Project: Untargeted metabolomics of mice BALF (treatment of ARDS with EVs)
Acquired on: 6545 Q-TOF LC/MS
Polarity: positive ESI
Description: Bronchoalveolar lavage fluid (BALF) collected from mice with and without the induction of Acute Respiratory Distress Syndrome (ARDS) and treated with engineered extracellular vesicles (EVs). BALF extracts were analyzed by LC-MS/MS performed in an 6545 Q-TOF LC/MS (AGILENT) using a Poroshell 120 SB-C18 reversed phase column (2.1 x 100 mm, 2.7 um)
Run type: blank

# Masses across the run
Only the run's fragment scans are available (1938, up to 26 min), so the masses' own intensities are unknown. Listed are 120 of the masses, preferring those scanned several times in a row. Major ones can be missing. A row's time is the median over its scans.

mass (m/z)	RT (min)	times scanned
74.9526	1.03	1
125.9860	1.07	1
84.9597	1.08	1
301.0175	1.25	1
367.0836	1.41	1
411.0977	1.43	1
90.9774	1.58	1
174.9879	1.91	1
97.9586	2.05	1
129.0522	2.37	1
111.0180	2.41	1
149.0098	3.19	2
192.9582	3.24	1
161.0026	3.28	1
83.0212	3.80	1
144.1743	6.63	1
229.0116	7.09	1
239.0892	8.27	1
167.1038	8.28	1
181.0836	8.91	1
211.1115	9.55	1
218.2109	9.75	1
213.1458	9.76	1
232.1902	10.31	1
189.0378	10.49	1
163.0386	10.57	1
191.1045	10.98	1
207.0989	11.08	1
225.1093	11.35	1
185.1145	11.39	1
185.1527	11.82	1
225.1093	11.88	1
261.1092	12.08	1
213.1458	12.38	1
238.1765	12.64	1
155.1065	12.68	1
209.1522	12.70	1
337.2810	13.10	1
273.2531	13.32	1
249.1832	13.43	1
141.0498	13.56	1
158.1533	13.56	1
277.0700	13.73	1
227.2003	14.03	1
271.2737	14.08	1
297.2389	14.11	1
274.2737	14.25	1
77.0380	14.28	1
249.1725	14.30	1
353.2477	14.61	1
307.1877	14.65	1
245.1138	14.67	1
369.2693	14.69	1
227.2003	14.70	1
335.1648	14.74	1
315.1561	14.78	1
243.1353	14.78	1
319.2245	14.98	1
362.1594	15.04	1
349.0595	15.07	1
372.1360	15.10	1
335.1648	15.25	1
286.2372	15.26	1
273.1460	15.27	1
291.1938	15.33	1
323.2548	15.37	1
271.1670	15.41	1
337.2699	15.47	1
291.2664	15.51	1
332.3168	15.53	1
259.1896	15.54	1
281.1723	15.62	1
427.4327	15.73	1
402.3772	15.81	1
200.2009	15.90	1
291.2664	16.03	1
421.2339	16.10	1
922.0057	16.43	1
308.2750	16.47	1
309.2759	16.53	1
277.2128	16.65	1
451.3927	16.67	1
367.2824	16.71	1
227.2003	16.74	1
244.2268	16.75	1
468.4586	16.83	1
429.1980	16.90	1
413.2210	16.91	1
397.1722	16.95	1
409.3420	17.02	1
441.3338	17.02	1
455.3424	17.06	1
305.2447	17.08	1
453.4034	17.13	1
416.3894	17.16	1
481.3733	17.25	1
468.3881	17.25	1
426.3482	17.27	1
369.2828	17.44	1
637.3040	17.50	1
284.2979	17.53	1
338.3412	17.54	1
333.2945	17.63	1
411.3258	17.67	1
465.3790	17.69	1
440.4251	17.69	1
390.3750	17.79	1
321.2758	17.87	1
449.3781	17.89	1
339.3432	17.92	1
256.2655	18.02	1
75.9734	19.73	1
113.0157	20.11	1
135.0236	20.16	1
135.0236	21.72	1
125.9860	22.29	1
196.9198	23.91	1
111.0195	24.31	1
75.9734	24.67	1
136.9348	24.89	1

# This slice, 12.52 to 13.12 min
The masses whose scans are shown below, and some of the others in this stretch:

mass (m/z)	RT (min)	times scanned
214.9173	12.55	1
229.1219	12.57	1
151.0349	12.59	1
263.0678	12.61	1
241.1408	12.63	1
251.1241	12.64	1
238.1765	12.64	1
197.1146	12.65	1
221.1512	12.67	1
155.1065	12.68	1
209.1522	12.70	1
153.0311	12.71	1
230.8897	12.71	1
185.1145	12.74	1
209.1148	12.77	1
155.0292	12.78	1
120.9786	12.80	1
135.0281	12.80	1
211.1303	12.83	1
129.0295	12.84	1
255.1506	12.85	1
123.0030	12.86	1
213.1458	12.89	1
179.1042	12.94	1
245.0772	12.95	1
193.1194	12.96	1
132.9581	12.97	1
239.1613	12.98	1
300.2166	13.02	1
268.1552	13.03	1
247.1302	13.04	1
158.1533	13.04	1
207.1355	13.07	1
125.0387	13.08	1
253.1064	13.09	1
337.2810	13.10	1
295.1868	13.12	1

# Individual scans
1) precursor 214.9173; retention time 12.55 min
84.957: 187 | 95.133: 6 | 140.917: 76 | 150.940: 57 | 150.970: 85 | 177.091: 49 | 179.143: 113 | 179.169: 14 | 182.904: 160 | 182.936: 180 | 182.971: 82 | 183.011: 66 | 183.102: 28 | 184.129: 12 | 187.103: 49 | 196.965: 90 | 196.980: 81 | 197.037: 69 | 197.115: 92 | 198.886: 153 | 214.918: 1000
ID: Reads as inorganic or metal-containing ion. This scan alone may not settle the call. (p = 0.67)

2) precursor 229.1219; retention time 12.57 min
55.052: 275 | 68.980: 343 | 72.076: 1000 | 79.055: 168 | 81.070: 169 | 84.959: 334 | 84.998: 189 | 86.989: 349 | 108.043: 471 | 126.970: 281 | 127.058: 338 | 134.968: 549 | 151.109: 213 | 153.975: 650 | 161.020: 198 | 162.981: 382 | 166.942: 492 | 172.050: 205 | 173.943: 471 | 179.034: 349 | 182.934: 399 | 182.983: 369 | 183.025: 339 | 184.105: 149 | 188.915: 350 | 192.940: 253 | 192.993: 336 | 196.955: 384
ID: Formula: undetermined. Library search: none.

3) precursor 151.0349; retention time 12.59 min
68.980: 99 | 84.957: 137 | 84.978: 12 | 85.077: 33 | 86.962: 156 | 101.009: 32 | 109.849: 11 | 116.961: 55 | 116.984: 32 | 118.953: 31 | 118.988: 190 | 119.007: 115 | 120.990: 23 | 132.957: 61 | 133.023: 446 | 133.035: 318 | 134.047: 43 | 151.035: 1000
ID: Losses from the precursor: H2O to 133.023, CH4O to 119.007. Formula: undetermined. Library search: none.

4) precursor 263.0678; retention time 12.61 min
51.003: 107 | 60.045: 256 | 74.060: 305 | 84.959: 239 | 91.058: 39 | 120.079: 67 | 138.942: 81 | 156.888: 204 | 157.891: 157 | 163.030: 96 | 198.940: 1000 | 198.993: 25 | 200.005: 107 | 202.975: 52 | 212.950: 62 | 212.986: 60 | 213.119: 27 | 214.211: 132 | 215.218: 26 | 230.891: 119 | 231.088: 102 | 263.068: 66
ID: Formula: undetermined. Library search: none.

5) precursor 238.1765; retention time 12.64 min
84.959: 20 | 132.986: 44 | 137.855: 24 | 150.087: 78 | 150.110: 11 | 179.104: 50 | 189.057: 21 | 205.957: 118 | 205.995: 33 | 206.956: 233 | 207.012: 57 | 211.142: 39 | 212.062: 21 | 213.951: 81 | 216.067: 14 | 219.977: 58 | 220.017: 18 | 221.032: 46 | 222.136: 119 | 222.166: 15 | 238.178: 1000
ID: Ion formula probably C12H25NNaO2+. This ion alone may not settle the call.

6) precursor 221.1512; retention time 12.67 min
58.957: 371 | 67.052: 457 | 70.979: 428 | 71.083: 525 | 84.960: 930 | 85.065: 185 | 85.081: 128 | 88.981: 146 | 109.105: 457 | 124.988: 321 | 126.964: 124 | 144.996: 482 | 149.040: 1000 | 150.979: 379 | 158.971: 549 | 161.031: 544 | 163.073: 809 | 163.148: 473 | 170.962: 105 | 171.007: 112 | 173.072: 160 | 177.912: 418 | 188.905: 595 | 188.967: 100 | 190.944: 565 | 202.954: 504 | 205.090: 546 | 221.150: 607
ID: Ion formula probably C12H22NaO2+. This ion alone may not settle the call. Some main peaks are unassigned, so the spectrum may be mixed.

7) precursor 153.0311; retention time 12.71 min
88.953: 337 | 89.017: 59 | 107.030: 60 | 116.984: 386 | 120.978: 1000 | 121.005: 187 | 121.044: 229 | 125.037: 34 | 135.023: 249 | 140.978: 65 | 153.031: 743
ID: Reads as inorganic or metal-containing ion. (p = 0.80)

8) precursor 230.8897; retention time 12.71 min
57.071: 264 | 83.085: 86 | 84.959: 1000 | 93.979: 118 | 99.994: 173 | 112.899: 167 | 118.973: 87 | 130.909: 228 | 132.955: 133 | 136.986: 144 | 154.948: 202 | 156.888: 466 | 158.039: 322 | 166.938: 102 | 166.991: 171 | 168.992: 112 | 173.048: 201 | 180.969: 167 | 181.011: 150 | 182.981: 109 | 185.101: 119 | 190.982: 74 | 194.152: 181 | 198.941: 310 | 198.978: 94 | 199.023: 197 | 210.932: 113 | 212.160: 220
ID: Losses from the precursor: C2H2O3 to 156.888. Formula: undetermined. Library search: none.

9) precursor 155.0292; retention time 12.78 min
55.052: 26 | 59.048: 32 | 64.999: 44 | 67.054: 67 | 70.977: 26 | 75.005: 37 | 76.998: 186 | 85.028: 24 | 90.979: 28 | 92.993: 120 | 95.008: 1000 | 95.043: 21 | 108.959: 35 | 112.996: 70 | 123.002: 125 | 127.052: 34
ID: Losses from the precursor: CH4O to 123.002, C2H4O2 to 95.008. Formula: undetermined. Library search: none.

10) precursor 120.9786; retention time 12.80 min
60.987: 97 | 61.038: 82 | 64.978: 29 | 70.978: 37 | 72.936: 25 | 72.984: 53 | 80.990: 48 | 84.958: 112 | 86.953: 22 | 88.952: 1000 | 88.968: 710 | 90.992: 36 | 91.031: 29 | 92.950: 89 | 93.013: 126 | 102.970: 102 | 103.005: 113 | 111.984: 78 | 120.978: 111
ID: Losses from the precursor: CH4O to 88.952, 2 H2O to 84.958. Formula: undetermined. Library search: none.

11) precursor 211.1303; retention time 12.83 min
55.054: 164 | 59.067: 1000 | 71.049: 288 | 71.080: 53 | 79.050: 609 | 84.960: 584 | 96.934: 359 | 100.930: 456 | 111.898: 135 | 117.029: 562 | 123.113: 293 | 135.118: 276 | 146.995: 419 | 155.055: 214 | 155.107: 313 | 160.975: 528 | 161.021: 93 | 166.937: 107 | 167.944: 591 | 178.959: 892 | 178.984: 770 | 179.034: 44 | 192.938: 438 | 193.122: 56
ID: Formula: undetermined. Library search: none.

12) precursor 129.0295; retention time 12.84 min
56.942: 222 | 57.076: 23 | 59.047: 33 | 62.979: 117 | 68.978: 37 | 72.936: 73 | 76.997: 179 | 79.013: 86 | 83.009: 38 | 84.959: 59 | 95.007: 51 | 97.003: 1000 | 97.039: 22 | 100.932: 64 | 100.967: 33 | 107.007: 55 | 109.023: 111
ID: Losses from the precursor: CH4O to 97.003. Formula candidates: C4H5N2O3+ 0.59. The first would be C4H4N2O3 as [M+H]+. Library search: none.

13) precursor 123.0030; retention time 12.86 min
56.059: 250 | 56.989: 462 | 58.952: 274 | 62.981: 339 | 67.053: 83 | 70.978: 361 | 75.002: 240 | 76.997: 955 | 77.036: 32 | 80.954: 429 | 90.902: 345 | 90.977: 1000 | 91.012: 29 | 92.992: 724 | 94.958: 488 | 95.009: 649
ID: Ion formula probably C3H8OPS+.

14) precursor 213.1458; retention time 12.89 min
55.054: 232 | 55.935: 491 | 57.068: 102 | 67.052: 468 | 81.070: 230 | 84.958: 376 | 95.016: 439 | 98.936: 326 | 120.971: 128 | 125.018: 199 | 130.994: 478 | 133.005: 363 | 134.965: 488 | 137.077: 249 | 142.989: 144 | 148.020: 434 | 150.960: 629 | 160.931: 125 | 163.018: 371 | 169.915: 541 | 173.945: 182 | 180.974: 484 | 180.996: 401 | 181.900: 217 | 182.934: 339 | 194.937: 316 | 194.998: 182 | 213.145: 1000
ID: Formula: undetermined. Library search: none.

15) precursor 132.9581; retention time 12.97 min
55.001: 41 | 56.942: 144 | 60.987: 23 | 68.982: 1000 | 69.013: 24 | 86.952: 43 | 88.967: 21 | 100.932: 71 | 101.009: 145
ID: Reads as inorganic or metal-containing ion. (p = 0.80)

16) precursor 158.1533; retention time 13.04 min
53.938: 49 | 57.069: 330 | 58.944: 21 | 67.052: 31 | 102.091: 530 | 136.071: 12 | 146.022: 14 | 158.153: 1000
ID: Ion formula probably C9H20NO+. This scan alone may not settle the call. (p = 0.78).
Structure candidates for C9H19NO [M+H]+, most likely first: N,N-dibutylformamide, CCCCN(C=O)CCCC, p=0.31; N-tert-butyl-2,2-dimethylpropanamide, CC(C)(C)NC(=O)C(C)(C)C, p=0.09; not listed, p=0.60
Peak formulas, by exact mass: 158.153 C9H20NO+ (precursor); 102.091 C5H12NO+ loss of C4H8; 57.069 C4H9+

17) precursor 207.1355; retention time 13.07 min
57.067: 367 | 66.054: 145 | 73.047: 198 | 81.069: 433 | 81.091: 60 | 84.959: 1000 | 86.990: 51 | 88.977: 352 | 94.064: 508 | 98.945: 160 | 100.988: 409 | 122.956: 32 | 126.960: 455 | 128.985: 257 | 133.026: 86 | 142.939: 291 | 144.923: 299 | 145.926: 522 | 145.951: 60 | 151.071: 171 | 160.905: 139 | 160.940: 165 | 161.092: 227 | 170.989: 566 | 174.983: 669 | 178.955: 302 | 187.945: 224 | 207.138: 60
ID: Losses from the precursor: C2H6O to 161.092. Formula: undetermined. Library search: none.

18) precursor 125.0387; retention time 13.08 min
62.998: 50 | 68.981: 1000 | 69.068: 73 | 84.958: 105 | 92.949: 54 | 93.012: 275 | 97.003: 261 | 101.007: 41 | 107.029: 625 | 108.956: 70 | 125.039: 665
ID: Probably not a sample metabolite as such: aluminium adduct ion, AlC2H10O4+. (p = 0.79)

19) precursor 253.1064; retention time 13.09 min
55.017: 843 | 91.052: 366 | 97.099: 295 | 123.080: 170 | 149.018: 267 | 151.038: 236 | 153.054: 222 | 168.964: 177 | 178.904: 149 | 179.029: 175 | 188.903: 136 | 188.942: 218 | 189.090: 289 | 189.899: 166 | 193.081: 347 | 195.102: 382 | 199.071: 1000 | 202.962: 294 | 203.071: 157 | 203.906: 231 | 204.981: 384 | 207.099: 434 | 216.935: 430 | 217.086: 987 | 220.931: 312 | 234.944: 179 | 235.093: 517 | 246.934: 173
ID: Ion formula probably C13H17O5+. This scan alone may not settle the call.

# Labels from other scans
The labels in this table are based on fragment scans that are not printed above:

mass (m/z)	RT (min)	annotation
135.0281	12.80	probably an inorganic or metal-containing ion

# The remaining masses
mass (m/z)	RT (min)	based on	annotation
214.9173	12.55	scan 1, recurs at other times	probably an inorganic or metal-containing ion (perhaps background, or a peak's tail)
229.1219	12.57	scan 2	unknown
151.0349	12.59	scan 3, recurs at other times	unknown (perhaps background, or a peak's tail)
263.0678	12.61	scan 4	unknown
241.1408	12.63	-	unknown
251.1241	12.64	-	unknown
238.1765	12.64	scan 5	tentatively C12H25NNaO2+
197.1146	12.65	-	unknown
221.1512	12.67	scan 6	tentatively C12H22NaO2+ (the spectrum may be mixed)
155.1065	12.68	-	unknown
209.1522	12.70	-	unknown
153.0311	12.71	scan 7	probably an inorganic or metal-containing ion
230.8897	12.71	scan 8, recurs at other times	unknown (perhaps background, or a peak's tail)
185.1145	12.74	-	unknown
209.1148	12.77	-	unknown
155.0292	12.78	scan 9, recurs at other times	unknown (perhaps background, or a peak's tail)
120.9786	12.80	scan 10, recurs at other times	unknown (perhaps background, or a peak's tail)
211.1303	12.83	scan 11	unknown
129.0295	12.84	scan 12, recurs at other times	unknown (perhaps background, or a peak's tail)
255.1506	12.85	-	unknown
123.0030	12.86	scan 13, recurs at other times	tentatively C3H8OPS+ (perhaps background, or a peak's tail)
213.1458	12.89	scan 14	unknown
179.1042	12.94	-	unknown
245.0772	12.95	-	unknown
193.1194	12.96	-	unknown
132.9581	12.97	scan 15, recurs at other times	probably an inorganic or metal-containing ion (perhaps background, or a peak's tail)
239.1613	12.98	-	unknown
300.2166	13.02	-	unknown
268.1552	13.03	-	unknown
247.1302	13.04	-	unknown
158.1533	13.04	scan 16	tentatively C9H20NO+
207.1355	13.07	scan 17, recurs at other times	unknown (perhaps background, or a peak's tail)
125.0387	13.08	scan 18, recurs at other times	probably an aluminium adduct ion (perhaps background, or a peak's tail)
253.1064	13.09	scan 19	tentatively C13H17O5+
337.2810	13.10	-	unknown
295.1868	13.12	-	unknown